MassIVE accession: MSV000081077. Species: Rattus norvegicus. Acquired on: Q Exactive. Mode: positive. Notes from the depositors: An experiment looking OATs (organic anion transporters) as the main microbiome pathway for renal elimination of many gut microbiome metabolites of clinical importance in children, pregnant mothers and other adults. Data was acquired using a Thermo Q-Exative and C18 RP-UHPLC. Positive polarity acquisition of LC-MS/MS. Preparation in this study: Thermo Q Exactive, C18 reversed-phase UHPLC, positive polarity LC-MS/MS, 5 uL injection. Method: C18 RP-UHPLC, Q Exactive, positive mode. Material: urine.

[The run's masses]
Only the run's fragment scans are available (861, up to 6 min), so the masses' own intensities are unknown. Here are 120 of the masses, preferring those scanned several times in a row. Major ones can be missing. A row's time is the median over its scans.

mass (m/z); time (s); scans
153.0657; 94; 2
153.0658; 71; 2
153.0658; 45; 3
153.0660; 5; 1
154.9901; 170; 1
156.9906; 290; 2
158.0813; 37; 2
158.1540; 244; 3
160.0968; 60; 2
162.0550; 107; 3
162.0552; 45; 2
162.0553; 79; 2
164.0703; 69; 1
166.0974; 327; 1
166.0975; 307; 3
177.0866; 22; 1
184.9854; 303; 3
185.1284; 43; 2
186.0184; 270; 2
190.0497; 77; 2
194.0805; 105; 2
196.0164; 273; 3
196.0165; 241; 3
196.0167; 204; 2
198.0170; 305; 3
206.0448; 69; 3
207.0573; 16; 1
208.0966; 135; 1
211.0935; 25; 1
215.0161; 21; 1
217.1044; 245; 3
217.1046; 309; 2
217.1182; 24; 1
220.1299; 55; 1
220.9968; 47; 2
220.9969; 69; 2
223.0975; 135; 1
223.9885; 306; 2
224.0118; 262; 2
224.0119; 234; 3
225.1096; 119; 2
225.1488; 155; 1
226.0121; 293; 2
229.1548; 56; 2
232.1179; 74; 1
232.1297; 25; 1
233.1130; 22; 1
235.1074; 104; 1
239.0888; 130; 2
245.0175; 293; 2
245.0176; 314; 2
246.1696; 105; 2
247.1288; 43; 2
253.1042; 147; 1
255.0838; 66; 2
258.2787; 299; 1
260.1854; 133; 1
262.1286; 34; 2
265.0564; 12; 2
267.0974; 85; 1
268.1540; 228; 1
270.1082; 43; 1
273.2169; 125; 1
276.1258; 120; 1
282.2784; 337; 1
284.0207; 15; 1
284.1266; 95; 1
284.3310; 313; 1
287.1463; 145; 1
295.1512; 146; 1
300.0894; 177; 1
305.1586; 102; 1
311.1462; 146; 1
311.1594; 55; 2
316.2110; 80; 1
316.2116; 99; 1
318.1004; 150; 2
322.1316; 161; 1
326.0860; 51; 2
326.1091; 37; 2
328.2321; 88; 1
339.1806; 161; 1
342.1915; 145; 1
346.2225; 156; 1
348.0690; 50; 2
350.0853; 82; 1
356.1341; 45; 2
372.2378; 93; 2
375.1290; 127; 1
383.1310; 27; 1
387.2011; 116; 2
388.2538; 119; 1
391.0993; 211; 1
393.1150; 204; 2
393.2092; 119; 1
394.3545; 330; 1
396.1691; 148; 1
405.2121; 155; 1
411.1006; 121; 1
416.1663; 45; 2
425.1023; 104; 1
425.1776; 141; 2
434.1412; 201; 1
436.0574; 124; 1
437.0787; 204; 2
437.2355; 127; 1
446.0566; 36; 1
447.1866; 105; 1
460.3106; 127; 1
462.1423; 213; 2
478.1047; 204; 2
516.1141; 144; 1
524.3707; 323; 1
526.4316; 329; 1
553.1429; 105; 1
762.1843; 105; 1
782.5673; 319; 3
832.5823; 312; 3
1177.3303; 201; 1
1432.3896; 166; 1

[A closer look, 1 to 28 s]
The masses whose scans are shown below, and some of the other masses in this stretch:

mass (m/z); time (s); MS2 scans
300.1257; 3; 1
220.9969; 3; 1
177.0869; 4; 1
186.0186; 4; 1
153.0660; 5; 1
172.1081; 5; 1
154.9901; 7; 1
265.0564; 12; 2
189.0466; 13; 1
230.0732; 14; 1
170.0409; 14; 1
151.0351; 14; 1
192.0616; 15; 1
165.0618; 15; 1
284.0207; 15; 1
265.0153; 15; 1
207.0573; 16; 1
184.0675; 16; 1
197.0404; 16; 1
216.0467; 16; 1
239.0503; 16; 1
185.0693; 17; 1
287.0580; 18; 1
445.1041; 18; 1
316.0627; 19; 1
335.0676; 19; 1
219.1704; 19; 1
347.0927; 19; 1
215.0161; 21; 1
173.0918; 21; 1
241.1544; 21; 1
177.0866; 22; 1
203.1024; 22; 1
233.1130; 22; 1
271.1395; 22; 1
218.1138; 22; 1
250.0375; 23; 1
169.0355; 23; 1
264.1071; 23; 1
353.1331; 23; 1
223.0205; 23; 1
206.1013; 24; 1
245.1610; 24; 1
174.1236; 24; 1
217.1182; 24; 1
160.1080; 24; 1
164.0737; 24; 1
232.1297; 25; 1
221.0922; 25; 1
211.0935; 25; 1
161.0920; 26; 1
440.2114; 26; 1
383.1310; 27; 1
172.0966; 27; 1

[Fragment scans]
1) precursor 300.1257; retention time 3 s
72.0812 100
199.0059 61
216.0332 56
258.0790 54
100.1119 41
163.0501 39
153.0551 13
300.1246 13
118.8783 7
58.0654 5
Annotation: Assigned product ions: 258.0790 C11H16NO4S+, 216.0332 C8H10NO4S+, 199.0059 C8H7O4S+, 72.0812 C4H10N+. [M+H]+ of C14H21NO4S; a weak lead is methyl 4-(dipropylsulfamoyl)benzoate, CCCN(CCC)S(=O)(=O)c1ccc(C(=O)OC)cc1 or something close to it. Class: Benzene and substituted derivatives.
Candidates for C14H21NO4S [M+H]+, with the chance of each: methyl 4-(dipropylsulfamoyl)benzoate, CCCN(CCC)S(=O)(=O)c1ccc(C(=O)OC)cc1, p=0.39 | something else, p=0.61

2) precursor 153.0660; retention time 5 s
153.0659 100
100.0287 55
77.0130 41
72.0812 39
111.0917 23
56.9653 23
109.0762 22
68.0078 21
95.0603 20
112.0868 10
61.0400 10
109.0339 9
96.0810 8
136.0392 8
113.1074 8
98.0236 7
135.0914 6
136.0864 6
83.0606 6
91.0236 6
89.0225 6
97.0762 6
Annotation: Assigned product ions: 136.0392 C7H6NO2+, 109.0762 C6H9N2+, 95.0603 C5H7N2+, 77.0130 C4HN2+. Likely formula C7H8N2O2 ([M+H]+, ion C7H9N2O2+).

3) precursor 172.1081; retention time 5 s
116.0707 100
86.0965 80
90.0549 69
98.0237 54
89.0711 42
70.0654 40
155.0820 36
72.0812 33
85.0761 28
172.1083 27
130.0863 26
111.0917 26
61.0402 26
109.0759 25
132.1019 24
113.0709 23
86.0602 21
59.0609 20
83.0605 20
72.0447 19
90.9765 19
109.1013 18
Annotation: Fragment formulas: 116.0707 C5H10NO2+, 90.0549 C3H8NO2+, 86.0965 C5H12N+. Likely formula C7H13N3O2 ([M+H]+, ion C7H14N3O2+).

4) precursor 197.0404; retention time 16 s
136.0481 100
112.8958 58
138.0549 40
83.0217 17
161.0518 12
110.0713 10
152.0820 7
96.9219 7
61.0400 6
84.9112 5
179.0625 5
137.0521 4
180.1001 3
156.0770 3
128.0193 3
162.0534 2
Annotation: No confident match or formula.

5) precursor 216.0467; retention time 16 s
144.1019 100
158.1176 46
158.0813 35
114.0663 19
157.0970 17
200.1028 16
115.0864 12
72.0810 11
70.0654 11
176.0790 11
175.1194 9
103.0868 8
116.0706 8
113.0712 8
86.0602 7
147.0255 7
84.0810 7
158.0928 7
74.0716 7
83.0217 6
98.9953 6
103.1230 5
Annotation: Small ions: 116.0706 C5H10NO2+, 86.0602 C4H8NO+.

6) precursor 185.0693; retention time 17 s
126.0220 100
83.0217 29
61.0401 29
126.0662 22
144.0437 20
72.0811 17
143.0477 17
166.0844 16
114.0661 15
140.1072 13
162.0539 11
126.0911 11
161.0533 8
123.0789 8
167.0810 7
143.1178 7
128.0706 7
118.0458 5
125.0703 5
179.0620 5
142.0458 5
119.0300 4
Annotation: Small ions: 128.0706 C6H10NO2+, 72.0811 C4H10N+.

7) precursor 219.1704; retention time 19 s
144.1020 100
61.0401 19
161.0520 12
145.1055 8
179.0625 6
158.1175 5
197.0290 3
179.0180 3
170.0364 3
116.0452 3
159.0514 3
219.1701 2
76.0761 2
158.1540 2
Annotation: Fragment formulas: 158.1175 C8H16NO2+, 144.1020 C7H14NO2+. Ion formula probably C10H23N2O3+.

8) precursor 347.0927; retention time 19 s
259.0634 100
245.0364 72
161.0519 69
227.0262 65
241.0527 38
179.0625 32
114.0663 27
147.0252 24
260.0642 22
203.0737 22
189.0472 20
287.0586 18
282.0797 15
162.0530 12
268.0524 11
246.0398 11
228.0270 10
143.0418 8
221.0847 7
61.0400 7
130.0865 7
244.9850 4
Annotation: Small ions: 130.0865 C6H12NO2+, 114.0663 C4H8N3O+.

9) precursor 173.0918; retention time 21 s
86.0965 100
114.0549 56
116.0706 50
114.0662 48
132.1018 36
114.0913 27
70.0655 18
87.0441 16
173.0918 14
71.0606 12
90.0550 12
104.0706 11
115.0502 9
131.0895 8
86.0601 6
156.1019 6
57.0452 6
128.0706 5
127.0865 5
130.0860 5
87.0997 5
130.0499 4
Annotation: The ion is C7H13N2O3+. Possibly formed in the source.

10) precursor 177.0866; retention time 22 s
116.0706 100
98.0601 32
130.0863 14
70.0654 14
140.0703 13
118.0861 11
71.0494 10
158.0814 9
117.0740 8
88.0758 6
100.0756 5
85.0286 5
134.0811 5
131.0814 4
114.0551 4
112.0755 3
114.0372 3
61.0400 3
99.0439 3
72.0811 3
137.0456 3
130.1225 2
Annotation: Fragments: 116.0706 C5H10NO2+, 98.0601 C5H8NO+, 70.0654 C4H8N+. Likely formula C6H12N2O4 ([M+H]+, ion C6H13N2O4+). Class: Carboxylic acids and derivatives.

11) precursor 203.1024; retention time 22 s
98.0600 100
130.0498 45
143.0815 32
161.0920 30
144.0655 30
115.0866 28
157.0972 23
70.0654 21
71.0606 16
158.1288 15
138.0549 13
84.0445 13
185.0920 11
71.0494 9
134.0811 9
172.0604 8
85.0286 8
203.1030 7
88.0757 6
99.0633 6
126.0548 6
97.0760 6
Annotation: Assigned ions: 161.0920 C6H13N2O3+, 144.0655 C6H10NO3+, 143.0815 C6H11N2O2+, 130.0498 C5H8NO3+, 115.0866 C5H11N2O+, 98.0600 C5H8NO+. Likely formula C8H14N2O4 ([M+H]+, ion C8H15N2O4+). Class: Carboxylic acids and derivatives.

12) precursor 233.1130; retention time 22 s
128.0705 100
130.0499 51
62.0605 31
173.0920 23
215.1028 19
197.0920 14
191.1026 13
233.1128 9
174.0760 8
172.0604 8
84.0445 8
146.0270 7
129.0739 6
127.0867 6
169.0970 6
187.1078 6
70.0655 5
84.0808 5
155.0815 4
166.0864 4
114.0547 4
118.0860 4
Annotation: Assigned ions: 173.0920 C7H13N2O3+, 130.0499 C5H8NO3+, 128.0705 C6H10NO2+, 62.0605 C2H8NO+. Likely formula C9H16N2O5 ([M+H]+, ion C9H17N2O5+). Class: Carboxylic acids and derivatives.
Candidates for C9H16N2O5 [M+H]+, with the chance of each: 2-acetamido-5-(2-hydroxyethylamino)-5-oxopentanoic acid, CC(=O)NC(CCC(=O)NCCO)C(=O)O (in silico), p=0.19 | something else, p=0.81

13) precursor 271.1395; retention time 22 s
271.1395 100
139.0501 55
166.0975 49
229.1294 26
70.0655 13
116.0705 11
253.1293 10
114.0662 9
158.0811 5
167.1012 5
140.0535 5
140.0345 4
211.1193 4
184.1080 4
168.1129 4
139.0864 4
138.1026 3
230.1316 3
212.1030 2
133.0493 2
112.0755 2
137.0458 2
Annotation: Peaks explained: 229.1294 C9H17N4O3+, 166.0975 C8H12N3O+, 139.0501 C6H7N2O2+, 70.0655 C4H8N+. Likely formula C11H18N4O4 ([M+H]+, ion C11H19N4O4+). Class: Carboxylic acids and derivatives.
Candidates for C11H18N4O4 [M+H]+, with the chance of each: CC(=O)NC(CCCN=C1NC(=O)C(C)N1)C(=O)O (in silico), p=0.17 | something else, p=0.83

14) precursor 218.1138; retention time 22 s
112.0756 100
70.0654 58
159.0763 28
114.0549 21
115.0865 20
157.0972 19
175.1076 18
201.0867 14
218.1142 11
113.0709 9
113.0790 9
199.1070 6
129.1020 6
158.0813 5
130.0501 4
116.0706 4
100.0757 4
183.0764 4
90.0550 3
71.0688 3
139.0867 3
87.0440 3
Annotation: Fragment formulas: 159.0763 C6H11N2O3+, 114.0549 C5H8NO2+, 112.0756 C6H10NO+, 70.0654 C4H8N+. The ion is C8H16N3O4+. Class: Carboxylic acids and derivatives.

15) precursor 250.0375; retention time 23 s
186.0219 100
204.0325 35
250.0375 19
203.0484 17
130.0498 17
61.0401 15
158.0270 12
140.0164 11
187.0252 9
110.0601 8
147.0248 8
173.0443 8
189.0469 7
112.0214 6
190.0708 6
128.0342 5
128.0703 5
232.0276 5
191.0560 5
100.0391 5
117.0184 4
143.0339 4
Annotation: Assigned product ions: 204.0325 C7H10NO4S+, 186.0219 C7H8NO3S+, 158.0270 C6H8NO2S+, 130.0498 C5H8NO3+. Likely formula C8H11NO6S ([M+H]+, ion C8H12NO6S+). Class: Carboxylic acids and derivatives.
Candidates for C8H11NO6S [M+H]+, with the chance of each: 2-(2-carboxyethyl)-1,3-thiazolidine-2,4-dicarboxylic acid, O=C(O)CCC1(C(=O)O)NC(C(=O)O)CS1, p=0.37 | something else, p=0.63

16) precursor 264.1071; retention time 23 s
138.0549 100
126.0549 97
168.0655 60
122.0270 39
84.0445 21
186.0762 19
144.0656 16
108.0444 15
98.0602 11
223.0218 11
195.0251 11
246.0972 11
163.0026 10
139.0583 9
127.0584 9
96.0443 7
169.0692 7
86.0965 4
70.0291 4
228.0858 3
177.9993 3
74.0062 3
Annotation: Fragment formulas: 138.0549 C7H8NO2+, 126.0549 C6H8NO2+. Likely formula C10H17NO7 ([M+H]+, ion C10H18NO7+). Class: Organooxygen compounds.
Candidates for C10H17NO7 [M+H]+, with the chance of each: CC(=O)NC1C(O)OC(COC(C)=O)C(O)C1O, p=0.28 | CC(=O)N(C(C)=O)C1C(O)OC(CO)C(O)C1O, p=0.09 | something else, p=0.63

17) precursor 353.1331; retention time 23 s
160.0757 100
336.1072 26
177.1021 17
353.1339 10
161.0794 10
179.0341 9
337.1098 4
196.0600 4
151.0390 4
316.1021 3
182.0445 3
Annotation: Peaks explained: 336.1072 C16H18NO7+, 179.0341 C9H7O4+, 177.1021 C10H13N2O+, 160.0757 C10H10NO+. [M+H]+ of C16H20N2O7; a weak lead is Serotonin glucuronide, NCCc1c[nH]c2ccc(OC3OC(C(=O)O)C(O)C(O)C3O)cc12 or something close to it.
Candidates for C16H20N2O7 [M+H]+, with the chance of each: Serotonin glucuronide, NCCc1c[nH]c2ccc(OC3OC(C(=O)O)C(O)C(O)C3O)cc12, p=0.21 | something else, p=0.79

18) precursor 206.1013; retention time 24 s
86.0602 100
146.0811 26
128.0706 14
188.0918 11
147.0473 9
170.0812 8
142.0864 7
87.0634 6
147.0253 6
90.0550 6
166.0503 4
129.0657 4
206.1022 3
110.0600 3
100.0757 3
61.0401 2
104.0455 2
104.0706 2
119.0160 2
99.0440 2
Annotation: Fragment formulas: 188.0918 C8H14NO4+, 146.0811 C6H12NO3+, 128.0706 C6H10NO2+, 86.0602 C4H8NO+. Likely formula C8H15NO5 ([M+H]+, ion C8H16NO5+).

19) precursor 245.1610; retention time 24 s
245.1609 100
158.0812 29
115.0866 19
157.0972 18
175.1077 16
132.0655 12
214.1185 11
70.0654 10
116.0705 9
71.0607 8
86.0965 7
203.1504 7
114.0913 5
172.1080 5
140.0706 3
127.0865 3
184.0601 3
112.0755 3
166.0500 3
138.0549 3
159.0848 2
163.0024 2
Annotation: Likely formula C10H20N4O3 ([M+H]+, ion C10H21N4O3+). Class: Carboxylic acids and derivatives.
Candidates for C10H20N4O3 [M+H]+, with the chance of each: CN=C(NC)NCCCC(NC(C)=O)C(=O)O (in silico), p=0.23 | something else, p=0.77

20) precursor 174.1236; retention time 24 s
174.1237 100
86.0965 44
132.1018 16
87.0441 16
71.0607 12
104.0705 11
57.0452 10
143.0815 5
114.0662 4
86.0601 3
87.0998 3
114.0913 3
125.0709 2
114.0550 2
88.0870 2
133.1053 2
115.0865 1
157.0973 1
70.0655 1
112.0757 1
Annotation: Fragment formulas: 132.1018 C6H14NO2+, 87.0441 C4H7O2+, 86.0965 C5H12N+. Likely formula C7H15N3O2 ([M+H]+, ion C7H16N3O2+). Class: Carboxylic acids and derivatives.
Candidates for C7H15N3O2 [M+H]+, with the chance of each: N-amidino-leucine, CC(C)CC(NC(=N)N)C(=O)O, p=0.15 | N-amidino-isoleucine, CCC(C)C(NC(=N)N)C(=O)O, p=0.06 | CN=C(NC)NCCCC(=O)O (in silico), p=0.05 | CC(C)C(C(=O)O)N(C)C(=N)N (in silico), p=0.04 | something else, p=0.70

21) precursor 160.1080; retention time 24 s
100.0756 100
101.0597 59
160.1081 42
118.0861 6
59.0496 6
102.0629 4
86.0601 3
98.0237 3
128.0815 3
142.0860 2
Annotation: Assigned product ions: 118.0861 C5H12NO2+, 101.0597 C5H9O2+, 100.0756 C5H10NO+. Likely formula C6H13N3O2 ([M+H]+, ion C6H14N3O2+).
Candidates for C6H13N3O2 [M+H]+, with the chance of each: delta-guanidinovaleric acid, N=C(N)NCCCCC(=O)O, p=0.50 | something else, p=0.50

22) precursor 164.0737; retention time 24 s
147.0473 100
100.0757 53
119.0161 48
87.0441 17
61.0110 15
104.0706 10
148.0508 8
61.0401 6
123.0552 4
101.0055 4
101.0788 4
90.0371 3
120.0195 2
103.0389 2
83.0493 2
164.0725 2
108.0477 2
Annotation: Peaks explained: 147.0473 C6H11O2S+, 119.0161 C4H7O2S+, 104.0706 C4H10NO2+, 100.0757 C5H10NO+, 87.0441 C4H7O2+, 61.0110 C2H5S+. The ion is C6H14NO2S+. Class: Carboxylic acids and derivatives.

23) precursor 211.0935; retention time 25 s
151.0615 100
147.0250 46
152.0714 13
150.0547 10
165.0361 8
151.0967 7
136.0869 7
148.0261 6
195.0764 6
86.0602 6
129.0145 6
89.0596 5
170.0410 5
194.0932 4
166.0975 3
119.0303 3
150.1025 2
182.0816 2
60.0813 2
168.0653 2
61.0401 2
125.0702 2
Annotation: Small ions: 151.0615 C6H7N4O+, 136.0869 C7H10N3+, 89.0596 C4H9O2+.

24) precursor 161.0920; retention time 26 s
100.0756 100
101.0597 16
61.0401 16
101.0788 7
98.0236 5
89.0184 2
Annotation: Peaks explained: 101.0597 C5H9O2+, 100.0756 C5H10NO+. The ion is C6H13N2O3+.

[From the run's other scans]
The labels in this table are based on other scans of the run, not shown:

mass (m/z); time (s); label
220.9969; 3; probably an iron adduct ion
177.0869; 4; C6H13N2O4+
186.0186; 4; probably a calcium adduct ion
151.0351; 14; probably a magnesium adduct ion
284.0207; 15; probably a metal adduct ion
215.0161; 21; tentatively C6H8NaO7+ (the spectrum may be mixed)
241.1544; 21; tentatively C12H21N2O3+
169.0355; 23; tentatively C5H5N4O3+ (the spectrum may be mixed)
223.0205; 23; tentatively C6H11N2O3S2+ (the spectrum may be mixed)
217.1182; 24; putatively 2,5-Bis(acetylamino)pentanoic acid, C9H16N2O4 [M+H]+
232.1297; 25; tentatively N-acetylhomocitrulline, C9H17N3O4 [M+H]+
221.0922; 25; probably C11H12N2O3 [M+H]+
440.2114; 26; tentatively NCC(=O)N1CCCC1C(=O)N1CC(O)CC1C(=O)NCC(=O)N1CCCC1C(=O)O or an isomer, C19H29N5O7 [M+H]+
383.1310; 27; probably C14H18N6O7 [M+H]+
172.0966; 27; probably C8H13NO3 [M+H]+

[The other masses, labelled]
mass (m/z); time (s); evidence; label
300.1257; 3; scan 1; tentatively methyl 4-(dipropylsulfamoyl)benzoate or an isomer, C14H21NO4S [M+H]+
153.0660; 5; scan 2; probably C7H8N2O2 [M+H]+
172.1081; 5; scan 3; probably C7H13N3O2 [M+H]+
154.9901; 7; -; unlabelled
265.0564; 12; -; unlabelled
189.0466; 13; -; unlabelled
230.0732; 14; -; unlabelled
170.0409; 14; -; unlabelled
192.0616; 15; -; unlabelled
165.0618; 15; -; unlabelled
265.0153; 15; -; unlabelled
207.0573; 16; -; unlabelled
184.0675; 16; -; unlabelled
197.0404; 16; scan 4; unlabelled
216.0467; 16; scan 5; unlabelled
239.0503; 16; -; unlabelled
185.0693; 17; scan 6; unlabelled
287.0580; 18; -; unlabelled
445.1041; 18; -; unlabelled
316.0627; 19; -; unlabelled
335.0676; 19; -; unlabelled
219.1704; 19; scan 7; tentatively C10H23N2O3+
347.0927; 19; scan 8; unlabelled
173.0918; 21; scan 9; C7H13N2O3+
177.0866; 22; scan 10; probably C6H12N2O4 [M+H]+
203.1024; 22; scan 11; probably C8H14N2O4 [M+H]+
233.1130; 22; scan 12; probably C9H16N2O5 [M+H]+
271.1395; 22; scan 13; probably C11H18N4O4 [M+H]+
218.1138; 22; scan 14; C8H16N3O4+
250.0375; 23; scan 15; probably C8H11NO6S [M+H]+
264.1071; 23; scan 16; probably C10H17NO7 [M+H]+
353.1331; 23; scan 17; tentatively Serotonin glucuronide or an isomer, C16H20N2O7 [M+H]+
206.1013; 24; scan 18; probably C8H15NO5 [M+H]+
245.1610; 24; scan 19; probably C10H20N4O3 [M+H]+
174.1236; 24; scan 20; probably C7H15N3O2 [M+H]+
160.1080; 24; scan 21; probably C6H13N3O2 [M+H]+
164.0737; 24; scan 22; C6H14NO2S+
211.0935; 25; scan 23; unlabelled
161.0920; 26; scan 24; C6H13N2O3+